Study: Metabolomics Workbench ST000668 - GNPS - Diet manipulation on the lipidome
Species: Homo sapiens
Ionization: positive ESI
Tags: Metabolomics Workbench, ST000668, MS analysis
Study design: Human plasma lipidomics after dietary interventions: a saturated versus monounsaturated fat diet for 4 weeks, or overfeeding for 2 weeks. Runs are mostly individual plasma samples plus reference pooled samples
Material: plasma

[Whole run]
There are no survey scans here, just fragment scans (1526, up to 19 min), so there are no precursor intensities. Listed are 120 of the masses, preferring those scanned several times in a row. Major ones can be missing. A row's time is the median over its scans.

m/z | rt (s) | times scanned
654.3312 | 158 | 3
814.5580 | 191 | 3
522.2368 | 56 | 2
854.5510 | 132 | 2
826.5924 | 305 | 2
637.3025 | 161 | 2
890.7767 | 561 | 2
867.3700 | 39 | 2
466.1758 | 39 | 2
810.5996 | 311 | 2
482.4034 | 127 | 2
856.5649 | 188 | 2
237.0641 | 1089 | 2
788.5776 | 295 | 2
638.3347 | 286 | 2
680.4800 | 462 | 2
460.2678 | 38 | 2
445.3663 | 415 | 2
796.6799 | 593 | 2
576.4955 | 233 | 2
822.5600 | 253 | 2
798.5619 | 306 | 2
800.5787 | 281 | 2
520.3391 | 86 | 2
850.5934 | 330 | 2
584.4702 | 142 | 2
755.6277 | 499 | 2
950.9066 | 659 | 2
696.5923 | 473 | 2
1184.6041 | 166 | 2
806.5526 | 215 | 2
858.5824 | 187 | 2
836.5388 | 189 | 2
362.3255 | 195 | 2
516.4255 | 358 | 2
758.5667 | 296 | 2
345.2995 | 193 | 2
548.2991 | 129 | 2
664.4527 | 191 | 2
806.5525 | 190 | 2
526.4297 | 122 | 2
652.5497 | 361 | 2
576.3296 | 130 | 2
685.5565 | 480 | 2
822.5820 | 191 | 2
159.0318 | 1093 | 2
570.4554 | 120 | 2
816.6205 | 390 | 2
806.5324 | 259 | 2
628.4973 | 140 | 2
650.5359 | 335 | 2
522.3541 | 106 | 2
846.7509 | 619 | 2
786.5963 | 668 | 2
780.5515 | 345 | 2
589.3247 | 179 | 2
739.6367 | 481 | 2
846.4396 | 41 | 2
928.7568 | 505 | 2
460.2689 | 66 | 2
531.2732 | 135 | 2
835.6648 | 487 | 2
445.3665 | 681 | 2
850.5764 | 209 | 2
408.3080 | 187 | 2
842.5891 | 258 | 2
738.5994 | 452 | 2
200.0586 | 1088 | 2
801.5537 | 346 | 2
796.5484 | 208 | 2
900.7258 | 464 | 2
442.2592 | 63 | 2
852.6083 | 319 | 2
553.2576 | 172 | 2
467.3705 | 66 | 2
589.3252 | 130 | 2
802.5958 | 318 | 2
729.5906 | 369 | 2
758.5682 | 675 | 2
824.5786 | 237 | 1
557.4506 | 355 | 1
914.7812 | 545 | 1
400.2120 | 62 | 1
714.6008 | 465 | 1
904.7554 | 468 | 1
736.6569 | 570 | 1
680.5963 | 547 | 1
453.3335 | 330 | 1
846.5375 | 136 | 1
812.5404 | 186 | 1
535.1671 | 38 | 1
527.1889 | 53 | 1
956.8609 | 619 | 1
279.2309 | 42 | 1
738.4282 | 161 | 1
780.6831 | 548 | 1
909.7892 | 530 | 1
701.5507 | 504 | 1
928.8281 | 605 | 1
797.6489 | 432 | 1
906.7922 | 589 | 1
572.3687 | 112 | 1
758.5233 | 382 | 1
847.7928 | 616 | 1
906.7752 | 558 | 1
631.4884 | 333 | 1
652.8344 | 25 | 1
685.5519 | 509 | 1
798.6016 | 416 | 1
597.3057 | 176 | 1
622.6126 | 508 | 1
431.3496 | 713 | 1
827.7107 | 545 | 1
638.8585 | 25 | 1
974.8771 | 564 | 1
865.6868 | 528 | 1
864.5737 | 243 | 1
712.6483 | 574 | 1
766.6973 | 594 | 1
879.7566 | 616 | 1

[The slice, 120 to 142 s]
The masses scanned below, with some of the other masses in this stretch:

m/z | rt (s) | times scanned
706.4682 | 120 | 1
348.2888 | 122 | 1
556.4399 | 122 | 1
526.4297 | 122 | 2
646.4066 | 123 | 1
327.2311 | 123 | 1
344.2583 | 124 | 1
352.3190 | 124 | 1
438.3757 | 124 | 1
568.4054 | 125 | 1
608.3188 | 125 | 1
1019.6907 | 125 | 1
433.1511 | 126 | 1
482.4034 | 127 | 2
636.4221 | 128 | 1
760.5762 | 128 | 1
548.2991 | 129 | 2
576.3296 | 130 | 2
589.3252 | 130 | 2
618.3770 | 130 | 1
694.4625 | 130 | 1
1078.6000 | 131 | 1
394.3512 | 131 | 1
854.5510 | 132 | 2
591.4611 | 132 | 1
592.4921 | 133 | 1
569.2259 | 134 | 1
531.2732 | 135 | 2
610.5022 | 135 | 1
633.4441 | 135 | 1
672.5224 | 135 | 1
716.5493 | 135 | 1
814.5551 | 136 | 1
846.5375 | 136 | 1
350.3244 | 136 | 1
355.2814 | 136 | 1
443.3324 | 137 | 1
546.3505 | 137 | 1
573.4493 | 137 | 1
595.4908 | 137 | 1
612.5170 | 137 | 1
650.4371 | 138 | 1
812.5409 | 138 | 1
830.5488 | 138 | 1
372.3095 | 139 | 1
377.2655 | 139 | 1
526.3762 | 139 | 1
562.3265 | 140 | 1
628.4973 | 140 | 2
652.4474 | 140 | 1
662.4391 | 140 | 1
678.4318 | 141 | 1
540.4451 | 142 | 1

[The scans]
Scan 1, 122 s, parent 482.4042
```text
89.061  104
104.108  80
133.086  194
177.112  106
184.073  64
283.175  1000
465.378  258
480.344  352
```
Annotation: Precursor loses NH3 to 465.378. Fragments with one fitting formula: 104.108 C5H14NO+.

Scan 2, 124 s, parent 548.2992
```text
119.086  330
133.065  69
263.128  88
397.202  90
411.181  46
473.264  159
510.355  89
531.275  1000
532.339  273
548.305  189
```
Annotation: C33H42NO6+; most likely C33H38O6 as [M+NH4]+. No structure assigned. Confidence 0.87.
Fragment ions: 119.086 C9H11+; 133.065 C9H9O+; 263.128 C15H19O4+; 397.202 C24H29O5+ loss of C9H13NO; 411.181 C24H27O6+ loss of C9H15N; 531.275 C33H39O6+ loss of NH3; 548.305 C33H42NO6+ (precursor)

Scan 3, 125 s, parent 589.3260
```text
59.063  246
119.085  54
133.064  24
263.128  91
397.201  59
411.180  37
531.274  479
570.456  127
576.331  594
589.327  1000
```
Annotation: Best ion formula, uncertain: C35H45N2O6+. Another ion of the same compound would help confirm this.

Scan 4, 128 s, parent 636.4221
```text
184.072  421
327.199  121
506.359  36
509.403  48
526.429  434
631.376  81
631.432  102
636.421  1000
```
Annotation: Best ion formula, uncertain: C32H63NO9P+.

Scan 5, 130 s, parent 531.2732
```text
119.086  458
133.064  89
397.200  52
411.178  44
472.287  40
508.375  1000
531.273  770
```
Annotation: Best ion formula, uncertain: C33H39O6+. Another ion of the same compound would help confirm this.

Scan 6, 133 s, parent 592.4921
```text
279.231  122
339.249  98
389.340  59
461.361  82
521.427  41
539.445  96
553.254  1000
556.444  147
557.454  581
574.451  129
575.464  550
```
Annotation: Best ion formula, uncertain: C36H66NO5+. Confidence 0.83.
Fragment ions: 279.231 C18H31O2+; 389.340 C26H45O2+; 461.361 C29H49O4+ loss of C7H17NO; 539.445 C36H59O3+ loss of 2 H2O + NH3; 556.444 C36H60O4+•; 557.454 C36H61O4+ loss of H2O + NH3; 575.464 C36H63O5+ loss of NH3

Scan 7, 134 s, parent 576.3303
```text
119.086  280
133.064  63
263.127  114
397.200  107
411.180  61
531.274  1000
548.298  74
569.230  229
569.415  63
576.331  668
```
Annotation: Precursor loses C2H7N to 531.274. Fragments with one fitting formula: 119.086 C9H11+. Candidate ion formulas, none certain: C35H46NO6+ 0.44.

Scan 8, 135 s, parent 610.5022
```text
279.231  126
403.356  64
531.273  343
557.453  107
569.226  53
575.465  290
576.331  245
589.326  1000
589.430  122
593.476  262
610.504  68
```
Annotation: Best ion formula, uncertain: C36H68NO6+. This scan alone may not settle the call. Some main peaks are unassigned, so the spectrum may be mixed.

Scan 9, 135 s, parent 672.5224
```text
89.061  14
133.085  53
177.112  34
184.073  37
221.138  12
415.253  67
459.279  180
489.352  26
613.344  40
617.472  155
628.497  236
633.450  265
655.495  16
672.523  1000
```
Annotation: Best ion formula, uncertain: C34H74NO11+. This scan alone may not settle the call.

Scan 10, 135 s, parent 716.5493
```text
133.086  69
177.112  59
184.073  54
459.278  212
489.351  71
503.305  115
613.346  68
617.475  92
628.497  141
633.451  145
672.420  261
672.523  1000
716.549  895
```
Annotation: Best ion formula, uncertain: C36H78NO12+.

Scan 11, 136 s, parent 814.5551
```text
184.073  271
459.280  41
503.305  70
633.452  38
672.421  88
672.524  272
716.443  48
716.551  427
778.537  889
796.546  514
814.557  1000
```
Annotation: Lipid PS 36:0 (C42H82NO10P, [M+Na]+); chains and positions are not fixed. Confidence 0.97.
Fragment ions: 672.421 C33H64NNaO9P+ loss of C9H18O; 716.443 C35H68NNaO10P+ loss of C7H14; 716.551 C38H80NNaO7P+ loss of C4H2O3; 796.546 C42H80NNaO9P+ loss of H2O; 814.557 C42H82NNaO10P+ (precursor)

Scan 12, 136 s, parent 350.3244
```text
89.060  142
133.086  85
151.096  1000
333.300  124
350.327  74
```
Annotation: Tentatively 2-[2-(2-tridecoxyethoxy)ethoxy]ethanol, CCCCCCCCCCCCCOCCOCCOCCO or a related isomer (C19H40O4, [M+NH4]+). Confidence 0.51.
Fragment ions: 151.096 C6H15O4+ loss of C13H29N; 333.300 C19H41O4+ loss of NH3; 350.327 C19H44NO4+ (precursor)

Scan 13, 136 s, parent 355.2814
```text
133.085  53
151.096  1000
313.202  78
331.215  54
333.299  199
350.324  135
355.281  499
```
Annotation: Comes out with scan 12, and the two masses fit one molecule, C19H40O4, as [M+NH4]+ there and [M+Na]+ here. So this ion is probably C19H40NaO4+.
Candidates for C19H40O4 [M+Na]+, with the chance of each: 2-[2-(2-tridecoxyethoxy)ethoxy]ethanol, CCCCCCCCCCCCCOCCOCCOCCO: 50%; other: 50%
Fragment ions: 151.096 C6H15O4+; 355.281 C19H40NaO4+ (precursor)

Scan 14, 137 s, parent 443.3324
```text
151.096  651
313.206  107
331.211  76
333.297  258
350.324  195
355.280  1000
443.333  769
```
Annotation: Best ion formula, uncertain: C23H48NaO6+. Another ion of the same compound would help confirm this. Confidence 0.57.
Fragment ions: 151.096 C6H15O4+; 333.297 C19H41O4+ loss of C4H7NaO2; 355.280 C19H40NaO4+ loss of C4H8O2; 443.333 C23H48NaO6+ (precursor)

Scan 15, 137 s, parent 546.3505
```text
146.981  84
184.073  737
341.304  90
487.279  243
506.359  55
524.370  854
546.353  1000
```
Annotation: Composition C26H54NNaO7P+; not identified further. Confidence 1.00. Likely class: Glycerophospholipids.
Fragment ions: 146.981 C2H5NaO4P+; 341.304 C21H41O3+; 487.279 C23H45NaO7P+ loss of C3H9N; 546.353 C26H54NNaO7P+ (precursor)

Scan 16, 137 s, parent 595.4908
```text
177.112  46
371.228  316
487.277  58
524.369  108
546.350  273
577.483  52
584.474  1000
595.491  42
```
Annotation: Best ion formula, uncertain: C36H67O6+. Another ion of the same compound would help confirm this. Some main peaks are unassigned, so the spectrum may be mixed.

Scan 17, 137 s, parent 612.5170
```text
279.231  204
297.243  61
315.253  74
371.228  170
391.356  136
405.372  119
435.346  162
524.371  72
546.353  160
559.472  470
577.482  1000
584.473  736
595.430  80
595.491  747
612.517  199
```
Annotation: C36H70NO6+; most likely C36H66O6 as [M+NH4]+. No structure assigned. Confidence 0.76.
Fragment ions: 279.231 C18H31O2+; 297.243 C18H33O3+; 315.253 C18H35O4+; 391.356 C26H47O2+; 405.372 C27H49O2+; 559.472 C36H63O4+ loss of 2 H2O + NH3; 577.482 C36H65O5+ loss of H2O + NH3; 595.491 C36H67O6+ loss of NH3; 612.517 C36H70NO6+ (precursor)

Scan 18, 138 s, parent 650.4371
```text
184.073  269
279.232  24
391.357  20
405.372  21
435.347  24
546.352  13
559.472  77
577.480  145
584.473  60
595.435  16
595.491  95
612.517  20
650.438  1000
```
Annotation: Composition C33H65NO9P+; not identified further.

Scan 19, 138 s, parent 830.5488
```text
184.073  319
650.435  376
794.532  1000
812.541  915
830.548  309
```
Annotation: Precursor loses H2O to 812.541, 2 H2O to 794.532.

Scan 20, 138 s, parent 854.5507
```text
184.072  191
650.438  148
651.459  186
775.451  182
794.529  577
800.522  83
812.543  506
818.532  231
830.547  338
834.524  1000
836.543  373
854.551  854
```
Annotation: Precursor loses H2O to 836.543, 2 H2O to 818.532, C2H2O to 812.543, C2H4O2 to 794.529.

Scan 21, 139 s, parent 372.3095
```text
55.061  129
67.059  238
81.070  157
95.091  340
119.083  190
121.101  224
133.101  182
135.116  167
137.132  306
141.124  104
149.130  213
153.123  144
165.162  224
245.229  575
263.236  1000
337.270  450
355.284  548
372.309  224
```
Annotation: Best ion formula, uncertain: C21H42NO4+. This scan alone may not settle the call.

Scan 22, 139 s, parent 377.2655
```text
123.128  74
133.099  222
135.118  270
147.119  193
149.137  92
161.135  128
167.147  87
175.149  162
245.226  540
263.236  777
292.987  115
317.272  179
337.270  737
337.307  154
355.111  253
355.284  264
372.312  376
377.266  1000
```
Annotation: Best ion formula, uncertain: C21H38NaO4+. Another ion of the same compound would help confirm this. Confidence 0.80.
Fragment ions: 135.118 C10H15+; 175.149 C13H19+; 245.226 C18H29+; 377.266 C21H38NaO4+ (precursor)

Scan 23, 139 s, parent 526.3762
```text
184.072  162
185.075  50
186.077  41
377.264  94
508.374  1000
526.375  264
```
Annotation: Best ion formula, uncertain: C26H55NO7P+. The selected precursor is its M+2 isotope peak.

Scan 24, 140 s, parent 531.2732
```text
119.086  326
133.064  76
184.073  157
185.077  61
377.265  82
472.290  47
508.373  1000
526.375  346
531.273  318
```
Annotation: Best ion formula, uncertain: C33H39O6+. Another ion of the same compound would help confirm this. Some main peaks are unassigned, so the spectrum may be mixed.

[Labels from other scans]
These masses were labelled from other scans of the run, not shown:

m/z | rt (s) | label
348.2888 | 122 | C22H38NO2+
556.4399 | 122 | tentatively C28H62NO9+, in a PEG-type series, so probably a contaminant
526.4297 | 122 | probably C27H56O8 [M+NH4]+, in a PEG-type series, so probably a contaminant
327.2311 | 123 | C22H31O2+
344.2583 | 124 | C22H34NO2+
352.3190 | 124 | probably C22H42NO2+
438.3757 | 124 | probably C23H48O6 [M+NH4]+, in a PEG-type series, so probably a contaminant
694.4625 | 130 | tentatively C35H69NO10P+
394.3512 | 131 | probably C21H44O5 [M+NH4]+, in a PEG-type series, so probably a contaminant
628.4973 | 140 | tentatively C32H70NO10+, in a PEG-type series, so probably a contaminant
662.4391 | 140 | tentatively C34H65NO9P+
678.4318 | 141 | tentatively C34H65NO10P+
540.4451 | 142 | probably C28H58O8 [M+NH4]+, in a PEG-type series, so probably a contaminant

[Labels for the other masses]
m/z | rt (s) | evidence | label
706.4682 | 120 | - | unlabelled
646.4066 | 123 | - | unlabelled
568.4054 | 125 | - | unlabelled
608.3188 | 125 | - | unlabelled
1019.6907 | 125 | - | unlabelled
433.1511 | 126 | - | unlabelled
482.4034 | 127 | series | probably an ethoxylated polymer, in a series with steps of C2H4O
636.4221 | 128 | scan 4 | tentatively C32H63NO9P+
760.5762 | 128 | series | probably an ethoxylated polymer, in a series with steps of C2H4O
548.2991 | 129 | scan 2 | probably C33H38O6 [M+NH4]+
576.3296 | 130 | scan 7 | unlabelled
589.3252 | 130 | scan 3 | tentatively C35H45N2O6+
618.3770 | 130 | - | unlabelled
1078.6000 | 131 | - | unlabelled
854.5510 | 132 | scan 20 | unlabelled
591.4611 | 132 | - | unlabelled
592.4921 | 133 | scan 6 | tentatively C36H66NO5+
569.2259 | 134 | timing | probably [M+K]+ of the molecule that gives 548.2991 (C33H38O6)
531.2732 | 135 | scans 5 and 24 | tentatively C33H39O6+
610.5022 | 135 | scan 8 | tentatively C36H68NO6+ (the spectrum may be mixed)
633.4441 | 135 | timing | probably [M+K]+ of the molecule that gives 612.5170 (C36H66O6)
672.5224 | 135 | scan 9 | tentatively C34H74NO11+, in a PEG-type series, so probably a contaminant
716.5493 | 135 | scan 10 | tentatively C36H78NO12+, in a PEG-type series, so probably a contaminant
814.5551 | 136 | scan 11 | PS 36:0, C42H82NO10P [M+Na]+
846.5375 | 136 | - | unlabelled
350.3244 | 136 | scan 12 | tentatively 2-[2-(2-tridecoxyethoxy)ethoxy]ethanol or an isomer, C19H40O4 [M+NH4]+, usually a lab contaminant
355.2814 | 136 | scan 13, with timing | probably [M+Na]+ of the molecule that gives 350.3244 (tentatively 2-[2-(2-tridecoxyethoxy)ethoxy]ethanol or an isomer), usually a lab contaminant
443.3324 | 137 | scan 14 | tentatively C23H48NaO6+
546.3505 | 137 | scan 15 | C26H54NNaO7P+
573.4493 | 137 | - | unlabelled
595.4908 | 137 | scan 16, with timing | probably [M+H]+ of the molecule that gives 612.5170 (C36H66O6)
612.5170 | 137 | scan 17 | probably C36H66O6 [M+NH4]+
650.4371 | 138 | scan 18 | probably C33H65NO9P+
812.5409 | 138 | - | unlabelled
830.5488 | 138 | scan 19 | unlabelled
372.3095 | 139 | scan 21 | tentatively C21H42NO4+
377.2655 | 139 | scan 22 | tentatively C21H38NaO4+
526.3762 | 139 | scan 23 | perhaps an isotope peak of C26H55NO7P+
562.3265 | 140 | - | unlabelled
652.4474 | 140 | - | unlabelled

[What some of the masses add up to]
- At 129 s, 2 masses probably come from one molecule, C33H38O6: 548.2991 [M+NH4]+ and 569.2259 [M+K]+.
- At 136 s, 2 masses probably come from one molecule, tentatively 2-[2-(2-tridecoxyethoxy)ethoxy]ethanol or an isomer (C19H40O4), usually a lab contaminant: 350.3244 [M+NH4]+ and 355.2814 [M+Na]+.
- At 137 s, 3 masses probably come from one molecule, C36H66O6: 612.5170 [M+NH4]+, 595.4908 [M+H]+ and 633.4441 [M+K]+.